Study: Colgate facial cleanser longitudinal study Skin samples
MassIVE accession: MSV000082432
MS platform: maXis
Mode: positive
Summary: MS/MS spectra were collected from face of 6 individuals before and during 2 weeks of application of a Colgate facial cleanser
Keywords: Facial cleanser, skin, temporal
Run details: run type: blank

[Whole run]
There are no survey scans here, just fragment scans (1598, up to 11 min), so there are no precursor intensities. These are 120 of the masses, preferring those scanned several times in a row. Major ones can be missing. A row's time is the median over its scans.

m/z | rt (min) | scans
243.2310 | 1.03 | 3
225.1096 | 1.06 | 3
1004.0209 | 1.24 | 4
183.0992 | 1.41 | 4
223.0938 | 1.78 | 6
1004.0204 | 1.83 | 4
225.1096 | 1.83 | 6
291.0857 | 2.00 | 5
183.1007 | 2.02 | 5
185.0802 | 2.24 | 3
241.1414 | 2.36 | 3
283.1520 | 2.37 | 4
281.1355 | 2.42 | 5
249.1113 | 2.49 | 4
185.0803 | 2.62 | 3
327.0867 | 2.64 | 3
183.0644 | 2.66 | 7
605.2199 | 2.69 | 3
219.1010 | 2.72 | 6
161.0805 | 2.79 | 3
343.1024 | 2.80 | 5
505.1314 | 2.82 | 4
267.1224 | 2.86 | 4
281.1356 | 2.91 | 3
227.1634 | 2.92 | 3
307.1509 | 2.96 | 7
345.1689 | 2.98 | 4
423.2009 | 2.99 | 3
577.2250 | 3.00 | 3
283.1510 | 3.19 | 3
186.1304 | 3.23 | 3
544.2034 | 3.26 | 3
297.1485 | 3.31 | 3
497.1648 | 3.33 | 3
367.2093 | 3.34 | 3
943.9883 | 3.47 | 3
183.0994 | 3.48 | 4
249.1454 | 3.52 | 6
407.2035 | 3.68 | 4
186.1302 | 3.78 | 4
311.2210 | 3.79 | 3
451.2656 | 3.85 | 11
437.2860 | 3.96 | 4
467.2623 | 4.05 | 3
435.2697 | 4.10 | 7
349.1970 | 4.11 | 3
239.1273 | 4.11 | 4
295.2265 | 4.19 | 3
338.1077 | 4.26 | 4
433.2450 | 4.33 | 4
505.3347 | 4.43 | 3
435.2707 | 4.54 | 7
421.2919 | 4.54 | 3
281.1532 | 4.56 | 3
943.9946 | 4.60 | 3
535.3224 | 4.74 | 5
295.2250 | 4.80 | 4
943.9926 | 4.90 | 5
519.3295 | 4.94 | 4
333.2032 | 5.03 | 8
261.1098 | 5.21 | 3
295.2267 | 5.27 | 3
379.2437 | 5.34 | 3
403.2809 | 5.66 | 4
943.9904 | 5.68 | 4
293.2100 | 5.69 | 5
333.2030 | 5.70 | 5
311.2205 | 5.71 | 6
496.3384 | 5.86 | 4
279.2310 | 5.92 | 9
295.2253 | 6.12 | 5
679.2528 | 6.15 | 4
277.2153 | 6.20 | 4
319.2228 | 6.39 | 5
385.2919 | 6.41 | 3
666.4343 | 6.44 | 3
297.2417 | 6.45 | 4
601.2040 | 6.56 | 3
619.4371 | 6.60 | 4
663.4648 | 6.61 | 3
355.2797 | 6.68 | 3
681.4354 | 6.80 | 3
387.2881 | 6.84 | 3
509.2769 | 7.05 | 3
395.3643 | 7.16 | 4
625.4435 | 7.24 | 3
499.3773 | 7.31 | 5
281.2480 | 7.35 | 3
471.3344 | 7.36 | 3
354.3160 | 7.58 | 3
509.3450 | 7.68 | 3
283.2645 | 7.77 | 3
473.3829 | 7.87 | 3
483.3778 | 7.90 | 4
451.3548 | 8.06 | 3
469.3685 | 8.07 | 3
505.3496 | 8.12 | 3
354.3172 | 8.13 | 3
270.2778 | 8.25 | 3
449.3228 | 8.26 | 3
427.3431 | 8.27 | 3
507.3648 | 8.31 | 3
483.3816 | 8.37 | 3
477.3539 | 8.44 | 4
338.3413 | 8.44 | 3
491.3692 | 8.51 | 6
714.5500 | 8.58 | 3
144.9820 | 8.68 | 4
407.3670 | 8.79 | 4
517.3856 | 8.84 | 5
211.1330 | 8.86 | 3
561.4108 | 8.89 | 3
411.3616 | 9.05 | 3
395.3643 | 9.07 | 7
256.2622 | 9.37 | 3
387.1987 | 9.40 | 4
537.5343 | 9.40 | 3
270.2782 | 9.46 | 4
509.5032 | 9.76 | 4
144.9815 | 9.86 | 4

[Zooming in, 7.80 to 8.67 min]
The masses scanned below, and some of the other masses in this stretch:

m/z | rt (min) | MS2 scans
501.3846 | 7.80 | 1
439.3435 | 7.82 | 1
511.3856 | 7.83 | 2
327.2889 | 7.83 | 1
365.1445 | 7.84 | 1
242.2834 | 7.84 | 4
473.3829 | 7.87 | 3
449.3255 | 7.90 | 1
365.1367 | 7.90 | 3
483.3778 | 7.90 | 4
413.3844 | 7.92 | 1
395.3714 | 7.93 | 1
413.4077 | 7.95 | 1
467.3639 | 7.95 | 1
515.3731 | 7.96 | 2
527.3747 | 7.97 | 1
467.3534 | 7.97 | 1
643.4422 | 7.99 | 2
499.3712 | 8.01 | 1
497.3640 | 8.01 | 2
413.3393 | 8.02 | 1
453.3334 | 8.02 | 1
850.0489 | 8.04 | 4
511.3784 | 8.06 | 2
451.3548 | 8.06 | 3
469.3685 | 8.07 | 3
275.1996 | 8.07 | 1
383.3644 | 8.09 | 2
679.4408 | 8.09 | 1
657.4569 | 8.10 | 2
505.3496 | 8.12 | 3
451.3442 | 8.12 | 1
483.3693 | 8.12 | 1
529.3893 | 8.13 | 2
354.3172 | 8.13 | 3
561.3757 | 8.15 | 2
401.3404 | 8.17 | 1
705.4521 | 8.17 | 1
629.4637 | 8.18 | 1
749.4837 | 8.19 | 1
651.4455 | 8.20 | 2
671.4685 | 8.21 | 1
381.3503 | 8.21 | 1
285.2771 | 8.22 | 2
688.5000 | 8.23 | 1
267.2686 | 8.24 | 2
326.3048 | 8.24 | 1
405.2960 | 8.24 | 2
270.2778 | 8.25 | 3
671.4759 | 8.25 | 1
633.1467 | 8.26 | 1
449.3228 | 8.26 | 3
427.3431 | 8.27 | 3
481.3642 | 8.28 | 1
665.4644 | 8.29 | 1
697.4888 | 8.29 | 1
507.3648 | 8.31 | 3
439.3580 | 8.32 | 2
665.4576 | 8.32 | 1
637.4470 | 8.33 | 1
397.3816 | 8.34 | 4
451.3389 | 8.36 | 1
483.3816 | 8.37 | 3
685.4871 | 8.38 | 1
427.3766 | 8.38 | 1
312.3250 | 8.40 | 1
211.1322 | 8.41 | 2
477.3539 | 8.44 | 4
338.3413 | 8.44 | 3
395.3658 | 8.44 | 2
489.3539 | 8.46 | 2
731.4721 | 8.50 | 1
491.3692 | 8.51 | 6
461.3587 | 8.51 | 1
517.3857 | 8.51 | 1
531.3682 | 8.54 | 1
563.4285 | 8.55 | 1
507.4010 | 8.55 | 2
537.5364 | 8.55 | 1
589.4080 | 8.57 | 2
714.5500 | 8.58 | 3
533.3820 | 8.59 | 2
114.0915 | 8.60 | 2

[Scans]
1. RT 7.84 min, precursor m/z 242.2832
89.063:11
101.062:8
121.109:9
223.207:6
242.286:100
Tentative composition C16H36N+.

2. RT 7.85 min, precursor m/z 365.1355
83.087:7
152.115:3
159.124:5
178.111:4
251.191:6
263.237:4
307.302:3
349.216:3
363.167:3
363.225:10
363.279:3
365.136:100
Tentative composition C20H22NaO5+. This scan alone may not settle the call.

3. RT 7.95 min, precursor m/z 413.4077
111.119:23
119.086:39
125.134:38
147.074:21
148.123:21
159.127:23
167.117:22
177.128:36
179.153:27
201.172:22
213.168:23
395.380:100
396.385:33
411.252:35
Low-mass fragments fit 119.086 C9H11+. Formula: undetermined. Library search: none.

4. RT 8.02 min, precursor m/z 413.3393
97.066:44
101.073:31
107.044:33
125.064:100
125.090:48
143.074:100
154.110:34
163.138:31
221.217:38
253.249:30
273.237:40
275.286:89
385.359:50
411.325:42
Tentative composition C28H45O2+. This scan alone may not settle the call. Some main peaks are unassigned, so the spectrum may be mixed.

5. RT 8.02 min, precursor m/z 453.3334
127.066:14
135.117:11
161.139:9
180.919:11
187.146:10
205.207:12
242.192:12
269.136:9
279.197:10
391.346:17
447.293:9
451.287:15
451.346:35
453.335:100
Tentative composition C30H45O3+. This scan alone may not settle the call.

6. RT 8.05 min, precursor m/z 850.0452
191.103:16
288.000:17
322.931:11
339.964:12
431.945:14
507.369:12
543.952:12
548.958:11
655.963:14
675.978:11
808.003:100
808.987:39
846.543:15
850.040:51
Losses from the precursor: C3H6 to 808.003. Formula: undetermined. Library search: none.

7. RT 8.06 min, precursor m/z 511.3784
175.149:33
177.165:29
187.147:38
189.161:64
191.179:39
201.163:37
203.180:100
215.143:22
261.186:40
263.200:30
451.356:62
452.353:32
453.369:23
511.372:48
The ion is C33H51O4+. This scan alone may not settle the call. Estimated probability 0.97.
Peaks: m/z 511.372 precursor; m/z 453.369 C31H49O2+; m/z 451.356 C31H47O2+; m/z 263.200 C17H27O2+; m/z 261.186 C17H25O2+; m/z 215.143 C15H19O+; m/z 203.180 C15H23+; m/z 201.163 C15H21+; m/z 191.179 C14H23+; m/z 187.147 C14H19+; m/z 177.165 C13H21+; m/z 175.149 C13H19+

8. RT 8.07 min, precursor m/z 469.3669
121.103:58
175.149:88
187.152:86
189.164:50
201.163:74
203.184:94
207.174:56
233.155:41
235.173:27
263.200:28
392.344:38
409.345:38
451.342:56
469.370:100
Tentative composition C31H49O3+. Some main peaks are unassigned, so the spectrum may be mixed.

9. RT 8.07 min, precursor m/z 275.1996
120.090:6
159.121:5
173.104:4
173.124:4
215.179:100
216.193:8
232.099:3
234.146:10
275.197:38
Tentative composition C18H27O2+. Estimated probability 0.65.
Peaks: m/z 275.197 precursor; m/z 215.179 C16H23+

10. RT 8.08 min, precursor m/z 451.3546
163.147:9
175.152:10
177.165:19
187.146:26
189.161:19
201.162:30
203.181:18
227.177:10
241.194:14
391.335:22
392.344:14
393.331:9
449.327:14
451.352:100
Tentative composition C31H47O2+.

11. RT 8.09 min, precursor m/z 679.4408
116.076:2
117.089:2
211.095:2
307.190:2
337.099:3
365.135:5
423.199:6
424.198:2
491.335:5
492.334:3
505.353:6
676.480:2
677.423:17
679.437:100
The ion is C36H64NaO10+. Another ion of the same compound would help confirm this.

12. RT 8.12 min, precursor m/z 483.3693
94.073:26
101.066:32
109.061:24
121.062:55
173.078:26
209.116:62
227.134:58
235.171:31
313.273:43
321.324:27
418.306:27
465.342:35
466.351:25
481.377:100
Tentative composition C28H51O6+. This scan alone may not settle the call. Some main peaks are unassigned, so the spectrum may be mixed.

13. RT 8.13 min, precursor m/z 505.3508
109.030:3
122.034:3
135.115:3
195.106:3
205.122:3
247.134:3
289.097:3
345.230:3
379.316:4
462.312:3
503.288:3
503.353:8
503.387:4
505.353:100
Tentative composition C30H49O6+. This scan alone may not settle the call.

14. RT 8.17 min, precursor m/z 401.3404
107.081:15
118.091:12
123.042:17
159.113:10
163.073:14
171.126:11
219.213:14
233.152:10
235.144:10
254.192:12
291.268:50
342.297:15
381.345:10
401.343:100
Tentative composition C27H45O2+.

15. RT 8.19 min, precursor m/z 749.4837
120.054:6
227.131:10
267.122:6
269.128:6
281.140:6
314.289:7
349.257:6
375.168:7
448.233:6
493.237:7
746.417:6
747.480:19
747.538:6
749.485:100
Formula: undetermined. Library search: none.

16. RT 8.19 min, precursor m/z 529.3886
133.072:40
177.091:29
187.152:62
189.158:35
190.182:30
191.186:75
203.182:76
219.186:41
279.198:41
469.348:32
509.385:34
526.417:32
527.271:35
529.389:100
Tentative composition C33H53O5+. This scan alone may not settle the call. Some main peaks are unassigned, so the spectrum may be mixed.

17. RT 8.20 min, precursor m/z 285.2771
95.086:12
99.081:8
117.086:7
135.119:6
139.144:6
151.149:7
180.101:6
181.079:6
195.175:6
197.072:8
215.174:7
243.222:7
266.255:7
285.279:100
Tentative composition C18H37O2+. This scan alone may not settle the call.

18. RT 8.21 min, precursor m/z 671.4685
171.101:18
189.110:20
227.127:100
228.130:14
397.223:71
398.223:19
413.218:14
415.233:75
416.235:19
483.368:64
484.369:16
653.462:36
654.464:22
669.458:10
Tentative composition C37H67O10+.
Peaks: m/z 653.462 C37H65O9+; m/z 483.368 C28H51O6+; m/z 415.233 C21H35O8+; m/z 413.218 C21H33O8+; m/z 397.223 C21H33O7+; m/z 227.127 C12H19O4+; m/z 189.110 C9H17O4+; m/z 171.101 C9H15O3+

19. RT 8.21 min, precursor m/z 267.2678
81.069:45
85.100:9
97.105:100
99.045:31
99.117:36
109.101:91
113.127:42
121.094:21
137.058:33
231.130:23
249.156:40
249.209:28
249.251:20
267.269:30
Tentative composition C18H35O+.

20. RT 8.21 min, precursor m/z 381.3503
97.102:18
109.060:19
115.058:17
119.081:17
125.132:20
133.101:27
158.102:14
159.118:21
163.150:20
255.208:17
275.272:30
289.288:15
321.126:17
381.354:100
Tentative composition C28H45+. This scan alone may not settle the call.

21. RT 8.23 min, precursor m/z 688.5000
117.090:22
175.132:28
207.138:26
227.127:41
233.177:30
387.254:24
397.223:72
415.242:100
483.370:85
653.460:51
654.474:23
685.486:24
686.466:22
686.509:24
The ion is C37H70NO10+. Estimated probability 0.93. Class: Glycerolipids. This scan alone may not settle the call.
Peaks: m/z 653.460 C37H65O9+; m/z 483.370 C28H51O6+; m/z 227.127 C12H19O4+; m/z 207.138 C13H19O2+; m/z 175.132 C9H19O3+; m/z 117.090 C6H13O2+

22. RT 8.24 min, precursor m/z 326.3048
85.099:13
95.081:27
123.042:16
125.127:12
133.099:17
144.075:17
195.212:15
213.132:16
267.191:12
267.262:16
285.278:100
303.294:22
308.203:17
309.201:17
The ion is C20H40NO2+. Some main peaks are unassigned, so the spectrum may be mixed.

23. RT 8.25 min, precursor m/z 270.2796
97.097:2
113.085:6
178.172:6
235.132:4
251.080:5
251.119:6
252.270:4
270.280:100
The ion is C17H36NO+. This scan alone may not settle the call.

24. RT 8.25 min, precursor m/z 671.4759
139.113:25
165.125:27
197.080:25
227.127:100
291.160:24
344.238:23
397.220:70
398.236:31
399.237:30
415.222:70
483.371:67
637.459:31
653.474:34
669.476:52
The ion is C37H67O10+. This scan alone may not settle the call.

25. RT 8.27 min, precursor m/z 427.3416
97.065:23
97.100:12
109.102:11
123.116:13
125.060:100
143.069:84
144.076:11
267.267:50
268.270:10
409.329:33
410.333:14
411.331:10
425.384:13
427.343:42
Likely formula C25H46O5 ([M+H]+, ion C25H47O5+). Estimated probability 0.84.
Peaks: m/z 427.343 precursor; m/z 409.329 C25H45O4+; m/z 267.267 C18H35O+; m/z 143.069 C7H11O3+; m/z 125.060 C7H9O2+; m/z 123.116 C9H15+; m/z 109.102 C8H13+; m/z 97.100 C7H13+; m/z 97.065 C6H9O+

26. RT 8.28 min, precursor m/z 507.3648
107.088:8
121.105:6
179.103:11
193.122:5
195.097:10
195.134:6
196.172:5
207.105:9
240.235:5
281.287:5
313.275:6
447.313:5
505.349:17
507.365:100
Tentative composition C28H52NaO6+. This spectrum alone may not be enough to confirm it.

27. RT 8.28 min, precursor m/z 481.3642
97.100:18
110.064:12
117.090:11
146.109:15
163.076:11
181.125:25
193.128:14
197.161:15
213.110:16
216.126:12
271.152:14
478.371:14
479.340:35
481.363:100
Low-mass fragments fit 97.100 C7H13+. Formula: undetermined. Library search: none.

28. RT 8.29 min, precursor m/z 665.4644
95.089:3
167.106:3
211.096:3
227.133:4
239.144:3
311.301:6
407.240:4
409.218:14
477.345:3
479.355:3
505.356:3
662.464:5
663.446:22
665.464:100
Tentative composition C36H66NaO9+. Another ion of the same compound would help confirm this.

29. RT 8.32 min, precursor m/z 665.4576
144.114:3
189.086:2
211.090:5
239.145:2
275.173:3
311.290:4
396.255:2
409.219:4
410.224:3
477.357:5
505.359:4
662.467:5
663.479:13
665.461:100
The ion is C36H66NaO9+. Another ion of the same compound would help confirm this.

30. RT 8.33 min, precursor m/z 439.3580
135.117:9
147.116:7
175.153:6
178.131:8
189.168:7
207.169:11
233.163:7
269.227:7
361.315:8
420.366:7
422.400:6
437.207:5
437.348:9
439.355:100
Tentative composition C30H47O2+. This scan alone may not settle the call.

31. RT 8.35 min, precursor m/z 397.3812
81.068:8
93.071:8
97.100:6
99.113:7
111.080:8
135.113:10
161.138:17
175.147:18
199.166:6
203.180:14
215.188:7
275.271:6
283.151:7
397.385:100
Tentative composition C29H49+. This scan alone may not settle the call.

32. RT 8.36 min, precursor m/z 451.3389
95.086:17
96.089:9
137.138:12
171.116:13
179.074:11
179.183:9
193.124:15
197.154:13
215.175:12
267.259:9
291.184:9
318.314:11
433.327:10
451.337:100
Losses from the precursor: H2O to 433.327. Low-mass fragments fit 95.086 C7H11+. Formula: undetermined. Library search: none.

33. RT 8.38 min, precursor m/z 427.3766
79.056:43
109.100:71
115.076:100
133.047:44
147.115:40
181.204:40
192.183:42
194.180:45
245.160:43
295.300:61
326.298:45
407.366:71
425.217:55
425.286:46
Tentative composition C26H51O4+. Some main peaks are unassigned, so the spectrum may be mixed.

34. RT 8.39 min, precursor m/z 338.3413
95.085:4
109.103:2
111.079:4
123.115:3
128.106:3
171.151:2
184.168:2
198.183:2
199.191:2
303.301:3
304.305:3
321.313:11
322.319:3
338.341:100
Likely the lipid FA 22:1 amide (C22H43NO, [M+H]+).

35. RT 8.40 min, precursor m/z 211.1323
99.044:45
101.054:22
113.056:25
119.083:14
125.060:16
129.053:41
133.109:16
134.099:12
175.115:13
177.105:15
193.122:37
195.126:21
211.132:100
The ion is C12H19O3+.

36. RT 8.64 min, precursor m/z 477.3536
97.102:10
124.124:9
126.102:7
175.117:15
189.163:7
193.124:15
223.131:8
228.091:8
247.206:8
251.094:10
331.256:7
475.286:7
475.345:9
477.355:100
Tentative composition C27H50NaO5+. Another ion of the same compound would help confirm this.

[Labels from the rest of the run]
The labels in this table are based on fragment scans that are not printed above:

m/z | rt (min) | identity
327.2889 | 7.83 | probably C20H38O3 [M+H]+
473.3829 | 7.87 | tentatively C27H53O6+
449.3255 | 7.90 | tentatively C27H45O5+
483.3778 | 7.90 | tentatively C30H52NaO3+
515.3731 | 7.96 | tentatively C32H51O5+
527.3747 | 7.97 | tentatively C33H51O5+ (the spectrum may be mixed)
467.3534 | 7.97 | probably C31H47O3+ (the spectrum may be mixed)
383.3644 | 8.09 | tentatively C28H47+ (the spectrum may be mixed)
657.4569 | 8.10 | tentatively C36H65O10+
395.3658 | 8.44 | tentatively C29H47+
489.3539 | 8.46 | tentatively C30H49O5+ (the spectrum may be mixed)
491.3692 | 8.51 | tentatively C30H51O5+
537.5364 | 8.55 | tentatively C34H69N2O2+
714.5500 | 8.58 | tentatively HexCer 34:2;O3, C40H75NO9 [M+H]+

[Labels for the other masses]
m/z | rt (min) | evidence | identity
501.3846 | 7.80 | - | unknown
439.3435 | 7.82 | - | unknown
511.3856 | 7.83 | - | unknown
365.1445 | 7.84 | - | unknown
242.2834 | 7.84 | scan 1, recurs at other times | tentatively C16H36N+ (perhaps background, or a peak's tail)
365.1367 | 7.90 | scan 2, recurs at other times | tentatively C20H22NaO5+ (perhaps background, or a peak's tail)
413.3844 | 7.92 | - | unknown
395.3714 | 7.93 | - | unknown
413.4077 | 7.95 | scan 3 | unknown
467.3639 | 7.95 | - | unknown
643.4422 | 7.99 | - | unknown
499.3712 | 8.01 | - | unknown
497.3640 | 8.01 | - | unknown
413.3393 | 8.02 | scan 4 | tentatively C28H45O2+ (the spectrum may be mixed)
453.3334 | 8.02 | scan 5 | tentatively C30H45O3+
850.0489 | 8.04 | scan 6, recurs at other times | unknown (perhaps background, or a peak's tail)
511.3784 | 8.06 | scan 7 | probably C33H51O4+
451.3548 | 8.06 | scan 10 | tentatively C31H47O2+
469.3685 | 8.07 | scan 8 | tentatively C31H49O3+ (the spectrum may be mixed)
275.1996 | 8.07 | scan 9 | tentatively C18H27O2+
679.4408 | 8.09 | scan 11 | probably C36H64NaO10+
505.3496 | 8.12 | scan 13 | tentatively C30H49O6+
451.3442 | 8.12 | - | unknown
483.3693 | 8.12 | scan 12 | tentatively C28H51O6+ (the spectrum may be mixed)
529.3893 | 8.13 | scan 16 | tentatively C33H53O5+ (the spectrum may be mixed)
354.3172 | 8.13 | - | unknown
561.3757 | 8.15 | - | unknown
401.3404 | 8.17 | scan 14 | tentatively C27H45O2+
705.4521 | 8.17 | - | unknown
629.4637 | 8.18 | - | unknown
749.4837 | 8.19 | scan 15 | unknown
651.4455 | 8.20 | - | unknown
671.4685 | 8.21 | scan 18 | tentatively C37H67O10+
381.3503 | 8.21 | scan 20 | tentatively C28H45+
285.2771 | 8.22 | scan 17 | tentatively C18H37O2+
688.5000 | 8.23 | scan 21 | probably C37H70NO10+
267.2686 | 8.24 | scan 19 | tentatively C18H35O+
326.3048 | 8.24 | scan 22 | probably C20H40NO2+ (the spectrum may be mixed)
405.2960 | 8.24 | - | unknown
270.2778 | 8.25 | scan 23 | probably C17H36NO+
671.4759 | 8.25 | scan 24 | probably C37H67O10+
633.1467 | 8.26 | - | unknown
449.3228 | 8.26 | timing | probably [M+Na]+ of the molecule that gives 427.3431 (C25H46O5)
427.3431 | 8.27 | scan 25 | probably C25H46O5 [M+H]+
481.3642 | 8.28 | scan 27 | unknown
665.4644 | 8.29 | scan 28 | tentatively C36H66NaO9+
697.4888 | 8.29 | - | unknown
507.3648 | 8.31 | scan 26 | tentatively C28H52NaO6+
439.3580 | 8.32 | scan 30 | tentatively C30H47O2+
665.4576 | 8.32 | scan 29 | probably C36H66NaO9+
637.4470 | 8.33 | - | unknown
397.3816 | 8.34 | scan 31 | tentatively C29H49+
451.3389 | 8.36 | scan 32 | unknown
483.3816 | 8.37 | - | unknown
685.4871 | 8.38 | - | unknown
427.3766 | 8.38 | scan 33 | tentatively C26H51O4+ (the spectrum may be mixed)
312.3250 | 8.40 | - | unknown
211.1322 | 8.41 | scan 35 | probably C12H19O3+
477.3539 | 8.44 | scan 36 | tentatively C27H50NaO5+
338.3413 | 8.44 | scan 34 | likely FA 22:1 amide, C22H43NO [M+H]+, usually a lab contaminant
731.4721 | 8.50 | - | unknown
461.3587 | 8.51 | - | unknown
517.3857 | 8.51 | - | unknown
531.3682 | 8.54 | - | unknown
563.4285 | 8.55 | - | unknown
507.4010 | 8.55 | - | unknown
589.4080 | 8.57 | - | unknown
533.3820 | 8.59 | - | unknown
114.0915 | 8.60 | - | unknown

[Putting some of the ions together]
- At 8.27 min, 2 masses probably come from one molecule, C25H46O5: 427.3431 [M+H]+ and 449.3228 [M+Na]+.